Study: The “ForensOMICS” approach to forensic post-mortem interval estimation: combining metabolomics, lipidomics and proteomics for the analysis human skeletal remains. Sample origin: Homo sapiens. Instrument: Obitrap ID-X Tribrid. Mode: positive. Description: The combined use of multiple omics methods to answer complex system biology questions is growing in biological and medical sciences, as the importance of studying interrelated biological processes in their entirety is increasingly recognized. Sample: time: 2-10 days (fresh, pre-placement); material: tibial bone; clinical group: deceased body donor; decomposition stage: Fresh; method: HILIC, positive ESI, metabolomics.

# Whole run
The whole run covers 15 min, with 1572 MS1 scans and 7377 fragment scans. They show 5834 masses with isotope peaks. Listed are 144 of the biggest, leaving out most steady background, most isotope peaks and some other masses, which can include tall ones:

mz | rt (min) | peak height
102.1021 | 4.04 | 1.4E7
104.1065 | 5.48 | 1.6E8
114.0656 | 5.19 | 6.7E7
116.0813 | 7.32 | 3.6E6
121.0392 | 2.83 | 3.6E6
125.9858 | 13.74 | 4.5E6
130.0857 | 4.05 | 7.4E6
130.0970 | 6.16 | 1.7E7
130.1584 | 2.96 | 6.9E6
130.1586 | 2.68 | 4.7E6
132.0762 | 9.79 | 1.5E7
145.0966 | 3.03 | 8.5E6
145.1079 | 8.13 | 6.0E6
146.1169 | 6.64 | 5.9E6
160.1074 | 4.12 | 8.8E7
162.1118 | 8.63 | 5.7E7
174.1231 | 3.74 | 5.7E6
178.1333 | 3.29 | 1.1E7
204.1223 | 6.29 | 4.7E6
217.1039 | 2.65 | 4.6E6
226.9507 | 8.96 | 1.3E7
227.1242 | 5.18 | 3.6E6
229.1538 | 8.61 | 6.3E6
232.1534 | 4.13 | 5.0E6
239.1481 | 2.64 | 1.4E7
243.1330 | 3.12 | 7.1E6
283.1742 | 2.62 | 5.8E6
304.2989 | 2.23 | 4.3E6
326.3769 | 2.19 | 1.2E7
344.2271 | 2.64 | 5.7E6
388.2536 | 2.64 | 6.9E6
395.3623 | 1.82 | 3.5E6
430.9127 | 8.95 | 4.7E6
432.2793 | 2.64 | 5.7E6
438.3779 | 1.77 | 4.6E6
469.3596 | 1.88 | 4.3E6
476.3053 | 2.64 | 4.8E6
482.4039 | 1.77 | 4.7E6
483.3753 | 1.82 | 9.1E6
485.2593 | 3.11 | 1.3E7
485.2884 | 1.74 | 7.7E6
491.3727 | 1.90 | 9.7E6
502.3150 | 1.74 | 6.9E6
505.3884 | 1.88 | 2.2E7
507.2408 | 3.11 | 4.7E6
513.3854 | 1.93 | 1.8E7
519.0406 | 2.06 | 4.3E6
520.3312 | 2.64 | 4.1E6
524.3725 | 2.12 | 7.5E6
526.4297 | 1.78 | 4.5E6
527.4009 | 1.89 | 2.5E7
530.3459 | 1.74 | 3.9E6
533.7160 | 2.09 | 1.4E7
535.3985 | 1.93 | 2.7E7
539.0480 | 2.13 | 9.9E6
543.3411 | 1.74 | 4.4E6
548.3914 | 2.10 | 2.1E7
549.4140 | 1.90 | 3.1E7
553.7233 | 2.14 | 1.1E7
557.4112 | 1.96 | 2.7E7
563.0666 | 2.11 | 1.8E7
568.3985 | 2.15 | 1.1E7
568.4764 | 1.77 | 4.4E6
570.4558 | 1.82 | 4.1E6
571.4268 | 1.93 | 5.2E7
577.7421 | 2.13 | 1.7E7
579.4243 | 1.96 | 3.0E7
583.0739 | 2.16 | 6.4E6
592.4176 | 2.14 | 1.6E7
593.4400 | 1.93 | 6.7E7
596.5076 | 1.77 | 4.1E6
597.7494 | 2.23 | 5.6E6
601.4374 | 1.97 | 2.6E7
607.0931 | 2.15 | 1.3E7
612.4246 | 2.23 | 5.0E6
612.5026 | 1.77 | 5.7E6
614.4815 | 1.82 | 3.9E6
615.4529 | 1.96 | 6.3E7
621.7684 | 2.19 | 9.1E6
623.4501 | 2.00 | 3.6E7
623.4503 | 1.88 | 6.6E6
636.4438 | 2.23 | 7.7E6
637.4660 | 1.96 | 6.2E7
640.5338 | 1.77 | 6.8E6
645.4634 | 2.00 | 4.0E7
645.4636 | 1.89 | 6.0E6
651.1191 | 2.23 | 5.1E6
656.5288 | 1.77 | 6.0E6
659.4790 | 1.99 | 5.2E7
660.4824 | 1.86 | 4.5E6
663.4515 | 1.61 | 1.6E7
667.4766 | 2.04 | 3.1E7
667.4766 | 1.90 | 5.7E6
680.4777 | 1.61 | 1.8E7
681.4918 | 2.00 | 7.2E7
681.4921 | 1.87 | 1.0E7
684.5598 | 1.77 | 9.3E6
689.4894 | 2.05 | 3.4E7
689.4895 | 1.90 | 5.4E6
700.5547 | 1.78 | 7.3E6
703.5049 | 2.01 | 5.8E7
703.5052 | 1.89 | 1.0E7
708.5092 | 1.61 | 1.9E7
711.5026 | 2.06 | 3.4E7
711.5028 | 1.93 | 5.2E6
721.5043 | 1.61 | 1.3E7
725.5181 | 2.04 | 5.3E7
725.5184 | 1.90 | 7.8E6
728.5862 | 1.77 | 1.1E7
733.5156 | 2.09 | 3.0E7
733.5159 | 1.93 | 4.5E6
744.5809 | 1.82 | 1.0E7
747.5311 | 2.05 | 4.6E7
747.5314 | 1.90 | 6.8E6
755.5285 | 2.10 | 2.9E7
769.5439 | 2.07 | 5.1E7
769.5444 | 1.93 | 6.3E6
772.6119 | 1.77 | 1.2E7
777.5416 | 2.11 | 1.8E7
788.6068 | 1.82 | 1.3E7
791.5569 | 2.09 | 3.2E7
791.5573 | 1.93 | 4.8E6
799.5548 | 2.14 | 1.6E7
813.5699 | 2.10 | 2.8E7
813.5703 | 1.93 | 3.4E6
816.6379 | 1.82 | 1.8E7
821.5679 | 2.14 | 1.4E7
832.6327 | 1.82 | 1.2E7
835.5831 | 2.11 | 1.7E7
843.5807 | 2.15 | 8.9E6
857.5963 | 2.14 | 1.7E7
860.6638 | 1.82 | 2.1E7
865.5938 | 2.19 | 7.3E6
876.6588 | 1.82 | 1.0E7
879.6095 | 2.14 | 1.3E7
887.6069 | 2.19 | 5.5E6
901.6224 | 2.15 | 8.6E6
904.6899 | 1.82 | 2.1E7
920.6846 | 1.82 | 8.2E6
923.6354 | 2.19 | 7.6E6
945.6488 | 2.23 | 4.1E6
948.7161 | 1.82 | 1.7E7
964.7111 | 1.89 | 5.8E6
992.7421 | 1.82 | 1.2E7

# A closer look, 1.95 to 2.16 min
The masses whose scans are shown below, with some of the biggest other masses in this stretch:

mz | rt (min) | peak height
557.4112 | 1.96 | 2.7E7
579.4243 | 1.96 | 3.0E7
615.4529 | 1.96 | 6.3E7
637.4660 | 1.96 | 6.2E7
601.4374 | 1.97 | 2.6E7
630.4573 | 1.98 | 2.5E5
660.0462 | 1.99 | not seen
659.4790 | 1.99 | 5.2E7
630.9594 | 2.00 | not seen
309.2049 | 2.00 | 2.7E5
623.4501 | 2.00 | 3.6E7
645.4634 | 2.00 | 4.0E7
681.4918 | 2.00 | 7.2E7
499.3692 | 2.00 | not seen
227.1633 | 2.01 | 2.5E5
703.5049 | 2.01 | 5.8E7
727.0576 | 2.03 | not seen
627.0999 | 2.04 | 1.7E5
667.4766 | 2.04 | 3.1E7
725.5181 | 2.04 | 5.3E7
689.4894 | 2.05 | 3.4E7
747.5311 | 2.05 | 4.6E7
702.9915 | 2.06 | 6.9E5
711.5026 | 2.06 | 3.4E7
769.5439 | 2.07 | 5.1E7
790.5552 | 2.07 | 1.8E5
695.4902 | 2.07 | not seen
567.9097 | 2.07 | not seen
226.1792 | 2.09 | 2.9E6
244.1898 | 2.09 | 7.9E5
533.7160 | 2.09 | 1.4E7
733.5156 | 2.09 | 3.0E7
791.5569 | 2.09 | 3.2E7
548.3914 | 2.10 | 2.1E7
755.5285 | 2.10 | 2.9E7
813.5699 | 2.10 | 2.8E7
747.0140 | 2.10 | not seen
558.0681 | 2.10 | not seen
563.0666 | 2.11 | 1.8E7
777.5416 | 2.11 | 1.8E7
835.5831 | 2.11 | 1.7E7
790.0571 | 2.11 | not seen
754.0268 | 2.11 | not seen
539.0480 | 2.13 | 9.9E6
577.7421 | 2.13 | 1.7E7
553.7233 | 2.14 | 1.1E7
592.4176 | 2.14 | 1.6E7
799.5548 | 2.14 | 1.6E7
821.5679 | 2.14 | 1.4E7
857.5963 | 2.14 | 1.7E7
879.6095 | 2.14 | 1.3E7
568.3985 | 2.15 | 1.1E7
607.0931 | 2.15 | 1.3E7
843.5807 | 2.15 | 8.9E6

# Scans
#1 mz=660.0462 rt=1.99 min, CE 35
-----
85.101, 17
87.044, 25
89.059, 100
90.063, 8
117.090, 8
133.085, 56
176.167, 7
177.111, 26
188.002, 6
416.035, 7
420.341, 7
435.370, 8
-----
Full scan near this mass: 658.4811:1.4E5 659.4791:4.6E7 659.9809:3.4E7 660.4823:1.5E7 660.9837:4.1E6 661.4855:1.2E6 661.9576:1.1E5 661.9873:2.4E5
No confident formula. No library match.

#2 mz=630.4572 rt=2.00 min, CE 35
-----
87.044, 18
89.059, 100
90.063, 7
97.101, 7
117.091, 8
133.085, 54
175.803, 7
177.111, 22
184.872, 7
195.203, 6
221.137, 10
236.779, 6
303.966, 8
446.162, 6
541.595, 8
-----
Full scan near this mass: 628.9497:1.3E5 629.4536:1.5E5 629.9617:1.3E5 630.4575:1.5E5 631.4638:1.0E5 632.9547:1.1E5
Ranked ion formulas (unconfirmed): C34H64NO9+, score 0.12. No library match.

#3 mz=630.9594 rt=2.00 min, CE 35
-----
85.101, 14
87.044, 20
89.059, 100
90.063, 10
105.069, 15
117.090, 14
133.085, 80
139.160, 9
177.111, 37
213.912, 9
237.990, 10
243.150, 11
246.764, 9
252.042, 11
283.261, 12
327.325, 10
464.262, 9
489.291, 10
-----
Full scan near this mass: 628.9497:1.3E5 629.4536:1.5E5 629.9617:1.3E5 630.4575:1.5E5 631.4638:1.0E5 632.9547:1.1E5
No confident formula. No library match.

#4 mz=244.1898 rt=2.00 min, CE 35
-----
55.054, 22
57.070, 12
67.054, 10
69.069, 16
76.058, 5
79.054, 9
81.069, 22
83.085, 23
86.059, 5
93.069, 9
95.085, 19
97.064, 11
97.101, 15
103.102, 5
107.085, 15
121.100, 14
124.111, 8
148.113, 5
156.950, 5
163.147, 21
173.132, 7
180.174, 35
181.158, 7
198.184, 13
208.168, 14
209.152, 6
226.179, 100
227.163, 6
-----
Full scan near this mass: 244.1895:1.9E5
C13H26NO3+; most likely C13H25NO3 as [M+H]+. No structure assigned. Estimated probability 0.96.
Annotated peaks: 55.054 C4H7+; 57.070 C4H9+; 67.054 C5H7+; 69.069 C5H9+; 79.054 C6H7+; 81.069 C6H9+; 83.085 C6H11+; 86.059 C4H8NO+; 93.069 C7H9+; 95.085 C7H11+; 97.064 C6H9O+; 97.101 C7H13+; 107.085 C8H11+; 121.100 C9H13+; 124.111 C8H14N+; 163.147 C12H19+; 173.132 C13H17+; 180.174 C12H22N+; 181.158 C12H21O+; 198.184 C12H24NO+; 208.168 C13H22NO+; 209.152 C13H21O2+; 226.179 C13H24NO2+; 227.163 C13H23O3+
Structure candidates for C13H25NO3 [M+H]+, most likely first: 13-amino-13-oxotridecanoic acid, NC(=O)CCCCCCCCCCCC(=O)O (in silico), p=21%; none of these, p=79%

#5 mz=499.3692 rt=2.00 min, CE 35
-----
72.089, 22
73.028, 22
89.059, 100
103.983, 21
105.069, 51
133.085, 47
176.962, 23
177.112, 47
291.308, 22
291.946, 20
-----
No confident formula. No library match.

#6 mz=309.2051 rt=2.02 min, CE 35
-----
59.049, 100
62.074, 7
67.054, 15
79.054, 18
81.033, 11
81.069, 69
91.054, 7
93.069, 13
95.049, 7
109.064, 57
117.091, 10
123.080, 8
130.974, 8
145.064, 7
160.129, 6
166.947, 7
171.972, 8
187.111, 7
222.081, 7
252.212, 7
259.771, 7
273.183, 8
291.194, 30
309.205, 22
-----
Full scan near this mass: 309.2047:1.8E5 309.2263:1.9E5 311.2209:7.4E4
The ion is C18H29O4+. Estimated probability 1.00.
Annotated peaks: 59.049 C3H7O+; 67.054 C5H7+; 79.054 C6H7+; 81.033 C5H5O+; 81.069 C6H9+; 91.054 C7H7+; 93.069 C7H9+; 95.049 C6H7O+; 109.064 C7H9O+; 117.091 C6H13O2+; 123.080 C8H11O+; 145.064 C10H9O+; 273.183 C18H25O2+; 291.194 C18H27O3+; 309.205 precursor

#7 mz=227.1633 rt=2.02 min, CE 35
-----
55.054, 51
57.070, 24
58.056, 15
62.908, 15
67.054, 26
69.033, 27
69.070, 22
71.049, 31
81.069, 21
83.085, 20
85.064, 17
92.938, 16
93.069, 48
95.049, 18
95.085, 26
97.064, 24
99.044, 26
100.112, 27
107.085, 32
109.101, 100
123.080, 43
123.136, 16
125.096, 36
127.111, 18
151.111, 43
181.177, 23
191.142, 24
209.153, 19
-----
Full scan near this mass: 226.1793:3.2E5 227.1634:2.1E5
The ion is C13H23O3+. Estimated probability 1.00.
Annotated peaks: 55.054 C4H7+; 57.070 C4H9+; 67.054 C5H7+; 69.033 C4H5O+; 69.070 C5H9+; 71.049 C4H7O+; 81.069 C6H9+; 83.085 C6H11+; 85.064 C5H9O+; 93.069 C7H9+; 95.049 C6H7O+; 95.085 C7H11+; 97.064 C6H9O+; 99.044 C5H7O2+; 107.085 C8H11+; 109.101 C8H13+; 123.080 C8H11O+; 125.096 C8H13O+; 127.111 C8H15O+; 151.111 C10H15O+; 191.142 C13H19O+; 209.153 C13H21O2+

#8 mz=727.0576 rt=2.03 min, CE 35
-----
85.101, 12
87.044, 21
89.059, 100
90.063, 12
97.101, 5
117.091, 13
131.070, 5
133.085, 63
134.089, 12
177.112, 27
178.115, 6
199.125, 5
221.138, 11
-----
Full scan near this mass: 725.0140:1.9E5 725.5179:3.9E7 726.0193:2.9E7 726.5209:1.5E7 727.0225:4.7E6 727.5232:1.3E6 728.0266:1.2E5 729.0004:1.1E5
No confident formula. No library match.

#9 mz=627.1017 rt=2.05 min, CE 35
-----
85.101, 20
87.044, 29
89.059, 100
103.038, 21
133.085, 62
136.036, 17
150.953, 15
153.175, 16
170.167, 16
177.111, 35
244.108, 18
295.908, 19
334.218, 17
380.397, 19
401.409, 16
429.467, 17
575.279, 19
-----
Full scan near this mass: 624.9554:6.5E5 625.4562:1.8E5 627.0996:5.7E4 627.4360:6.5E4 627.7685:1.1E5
No confident formula. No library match. The spectrum may be mixed.

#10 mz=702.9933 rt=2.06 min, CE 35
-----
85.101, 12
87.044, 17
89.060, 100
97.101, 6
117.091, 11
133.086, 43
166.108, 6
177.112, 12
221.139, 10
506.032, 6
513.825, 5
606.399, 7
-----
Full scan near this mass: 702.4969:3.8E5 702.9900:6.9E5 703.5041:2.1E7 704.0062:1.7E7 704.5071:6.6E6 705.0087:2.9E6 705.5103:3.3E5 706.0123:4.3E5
No confident formula. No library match. The spectrum may be mixed.

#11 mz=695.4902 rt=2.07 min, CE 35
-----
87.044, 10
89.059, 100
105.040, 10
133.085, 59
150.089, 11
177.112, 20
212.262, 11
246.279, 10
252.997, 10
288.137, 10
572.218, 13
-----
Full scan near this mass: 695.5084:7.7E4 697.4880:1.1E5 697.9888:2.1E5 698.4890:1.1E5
No confident formula. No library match.

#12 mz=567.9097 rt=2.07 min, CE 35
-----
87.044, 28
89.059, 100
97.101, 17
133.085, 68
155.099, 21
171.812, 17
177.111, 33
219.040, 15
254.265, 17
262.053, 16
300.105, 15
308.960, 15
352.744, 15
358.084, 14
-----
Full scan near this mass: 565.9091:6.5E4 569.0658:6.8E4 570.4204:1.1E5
No confident formula. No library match.

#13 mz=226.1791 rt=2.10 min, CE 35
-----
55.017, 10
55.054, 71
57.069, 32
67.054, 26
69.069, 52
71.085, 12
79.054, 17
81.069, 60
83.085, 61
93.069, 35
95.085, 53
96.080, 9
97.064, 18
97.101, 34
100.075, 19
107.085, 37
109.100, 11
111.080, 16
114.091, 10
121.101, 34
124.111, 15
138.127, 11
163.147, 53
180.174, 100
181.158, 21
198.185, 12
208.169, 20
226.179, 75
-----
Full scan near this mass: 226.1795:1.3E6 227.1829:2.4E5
Elutes with scan 4, and the two masses fit one molecule, C13H25NO3, as [M+H]+ there and [M+H-H2O]+ here. The ion is then C13H24NO2+.
Annotated peaks: 55.017 C3H3O+; 55.054 C4H7+; 57.069 C4H9+; 67.054 C5H7+; 69.069 C5H9+; 71.085 C5H11+; 79.054 C6H7+; 81.069 C6H9+; 83.085 C6H11+; 93.069 C7H9+; 95.085 C7H11+; 96.080 C6H10N+; 97.064 C6H9O+; 97.101 C7H13+; 100.075 C5H10NO+; 107.085 C8H11+; 109.100 C8H13+; 111.080 C7H11O+; 114.091 C6H12NO+; 121.101 C9H13+; 124.111 C8H14N+; 138.127 C9H16N+; 163.147 C12H19+; 180.174 C12H22N+; 181.158 C12H21O+; 226.179 precursor

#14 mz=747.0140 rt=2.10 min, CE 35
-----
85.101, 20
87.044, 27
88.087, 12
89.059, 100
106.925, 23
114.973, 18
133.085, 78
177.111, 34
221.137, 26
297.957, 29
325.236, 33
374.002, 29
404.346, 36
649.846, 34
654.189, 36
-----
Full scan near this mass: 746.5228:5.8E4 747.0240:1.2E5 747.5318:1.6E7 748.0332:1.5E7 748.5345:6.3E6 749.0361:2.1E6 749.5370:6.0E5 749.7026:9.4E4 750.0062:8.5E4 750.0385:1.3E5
No confident formula. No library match.

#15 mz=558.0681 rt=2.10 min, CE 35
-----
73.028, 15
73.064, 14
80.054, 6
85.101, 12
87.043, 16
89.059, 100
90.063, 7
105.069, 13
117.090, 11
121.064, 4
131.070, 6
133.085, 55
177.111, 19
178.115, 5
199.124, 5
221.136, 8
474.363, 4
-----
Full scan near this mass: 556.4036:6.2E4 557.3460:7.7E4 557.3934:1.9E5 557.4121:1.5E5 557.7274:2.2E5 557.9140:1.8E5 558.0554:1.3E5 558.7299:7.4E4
No confident formula. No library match.

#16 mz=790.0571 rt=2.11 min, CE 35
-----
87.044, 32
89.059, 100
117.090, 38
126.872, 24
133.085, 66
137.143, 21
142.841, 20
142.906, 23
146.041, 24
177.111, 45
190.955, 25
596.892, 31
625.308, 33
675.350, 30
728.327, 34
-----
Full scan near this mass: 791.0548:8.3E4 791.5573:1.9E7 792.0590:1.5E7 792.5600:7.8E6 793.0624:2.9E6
No confident formula. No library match.

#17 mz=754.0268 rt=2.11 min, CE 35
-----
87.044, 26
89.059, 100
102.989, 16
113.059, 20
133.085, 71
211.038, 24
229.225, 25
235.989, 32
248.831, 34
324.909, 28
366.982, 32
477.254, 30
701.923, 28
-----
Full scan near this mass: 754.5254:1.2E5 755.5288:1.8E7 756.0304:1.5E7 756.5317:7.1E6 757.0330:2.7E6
No confident formula. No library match.

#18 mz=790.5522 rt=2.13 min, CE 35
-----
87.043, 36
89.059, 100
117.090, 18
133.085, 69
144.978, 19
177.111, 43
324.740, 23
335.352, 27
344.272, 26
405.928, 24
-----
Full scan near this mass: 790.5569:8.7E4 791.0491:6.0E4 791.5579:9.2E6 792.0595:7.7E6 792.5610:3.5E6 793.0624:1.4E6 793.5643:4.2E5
No confident formula. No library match.

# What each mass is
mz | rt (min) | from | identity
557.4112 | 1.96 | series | likely a PEG-type polymer or detergent, in a series with steps of C2H4O
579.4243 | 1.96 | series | likely a PEG-type polymer or detergent, in a series with steps of C2H4O
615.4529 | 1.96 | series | likely a PEG-type polymer or detergent, in a series with steps of C2H4O
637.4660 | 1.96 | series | likely a PEG-type polymer or detergent, in a series with steps of C2H4O
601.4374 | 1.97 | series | likely a PEG-type polymer or detergent, in a series with steps of C2H4O
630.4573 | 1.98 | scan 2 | unlabelled
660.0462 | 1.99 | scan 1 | unlabelled
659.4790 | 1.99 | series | likely a PEG-type polymer or detergent, in a series with steps of C2H4O
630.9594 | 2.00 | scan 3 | unlabelled
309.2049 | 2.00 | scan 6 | C18H29O4+
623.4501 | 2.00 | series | likely a PEG-type polymer or detergent, in a series with steps of C2H4O
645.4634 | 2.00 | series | likely a PEG-type polymer or detergent, in a series with steps of C2H4O
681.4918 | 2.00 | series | likely a PEG-type polymer or detergent, in a series with steps of C2H4O
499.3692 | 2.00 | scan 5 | unlabelled
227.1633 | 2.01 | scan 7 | C13H23O3+
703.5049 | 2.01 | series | likely a PEG-type polymer or detergent, in a series with steps of C2H4O
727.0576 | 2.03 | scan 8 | unlabelled
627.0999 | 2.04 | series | likely a PEG-type polymer or detergent, in a series with steps of C2H4O
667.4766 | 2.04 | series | likely a PEG-type polymer or detergent, in a series with steps of C2H4O
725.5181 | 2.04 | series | likely a PEG-type polymer or detergent, in a series with steps of C2H4O
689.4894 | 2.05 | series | likely a PEG-type polymer or detergent, in a series with steps of C2H4O
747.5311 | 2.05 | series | likely a PEG-type polymer or detergent, in a series with steps of C2H4O
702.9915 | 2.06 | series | likely a PEG-type polymer or detergent, in a series with steps of C2H4O
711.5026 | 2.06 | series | likely a PEG-type polymer or detergent, in a series with steps of C2H4O
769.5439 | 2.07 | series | likely a PEG-type polymer or detergent, in a series with steps of C2H4O
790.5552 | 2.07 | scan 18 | unlabelled
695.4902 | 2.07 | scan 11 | unlabelled
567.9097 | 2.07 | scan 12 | unlabelled
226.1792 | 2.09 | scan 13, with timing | probably [M+H-H2O]+ of the molecule that gives 244.1898 (C13H25NO3)
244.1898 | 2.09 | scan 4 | probably C13H25NO3 [M+H]+
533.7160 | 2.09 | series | likely a PEG-type polymer or detergent, in a series with steps of C2H4O
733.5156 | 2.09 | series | likely a PEG-type polymer or detergent, in a series with steps of C2H4O
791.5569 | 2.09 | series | likely a PEG-type polymer or detergent, in a series with steps of C2H4O
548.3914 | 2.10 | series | likely a PEG-type polymer or detergent, in a series with steps of C2H4O
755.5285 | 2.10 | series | likely a PEG-type polymer or detergent, in a series with steps of C2H4O
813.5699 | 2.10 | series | likely a PEG-type polymer or detergent, in a series with steps of C2H4O
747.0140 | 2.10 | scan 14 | unlabelled
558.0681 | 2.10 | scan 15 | unlabelled
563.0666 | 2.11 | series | likely a PEG-type polymer or detergent, in a series with steps of C2H4O
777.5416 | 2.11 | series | likely a PEG-type polymer or detergent, in a series with steps of C2H4O
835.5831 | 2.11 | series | likely a PEG-type polymer or detergent, in a series with steps of C2H4O
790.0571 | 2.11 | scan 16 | unlabelled
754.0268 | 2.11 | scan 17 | unlabelled
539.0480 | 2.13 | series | likely a PEG-type polymer or detergent, in a series with steps of C2H4O
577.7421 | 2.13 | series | likely a PEG-type polymer or detergent, in a series with steps of C2H4O
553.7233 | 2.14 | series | likely a PEG-type polymer or detergent, in a series with steps of C2H4O
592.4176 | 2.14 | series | likely a PEG-type polymer or detergent, in a series with steps of C2H4O
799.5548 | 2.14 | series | likely a PEG-type polymer or detergent, in a series with steps of C2H4O
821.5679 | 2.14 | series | likely a PEG-type polymer or detergent, in a series with steps of C2H4O
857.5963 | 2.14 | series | likely a PEG-type polymer or detergent, in a series with steps of C2H4O
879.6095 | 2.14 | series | likely a PEG-type polymer or detergent, in a series with steps of C2H4O
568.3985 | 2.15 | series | likely a PEG-type polymer or detergent, in a series with steps of C2H4O
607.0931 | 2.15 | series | likely a PEG-type polymer or detergent, in a series with steps of C2H4O
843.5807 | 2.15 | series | likely a PEG-type polymer or detergent, in a series with steps of C2H4O

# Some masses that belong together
- At 2.09 min, 2 masses probably come from one molecule, C13H25NO3: 244.1898 [M+H]+ and 226.1792 [M+H-H2O]+.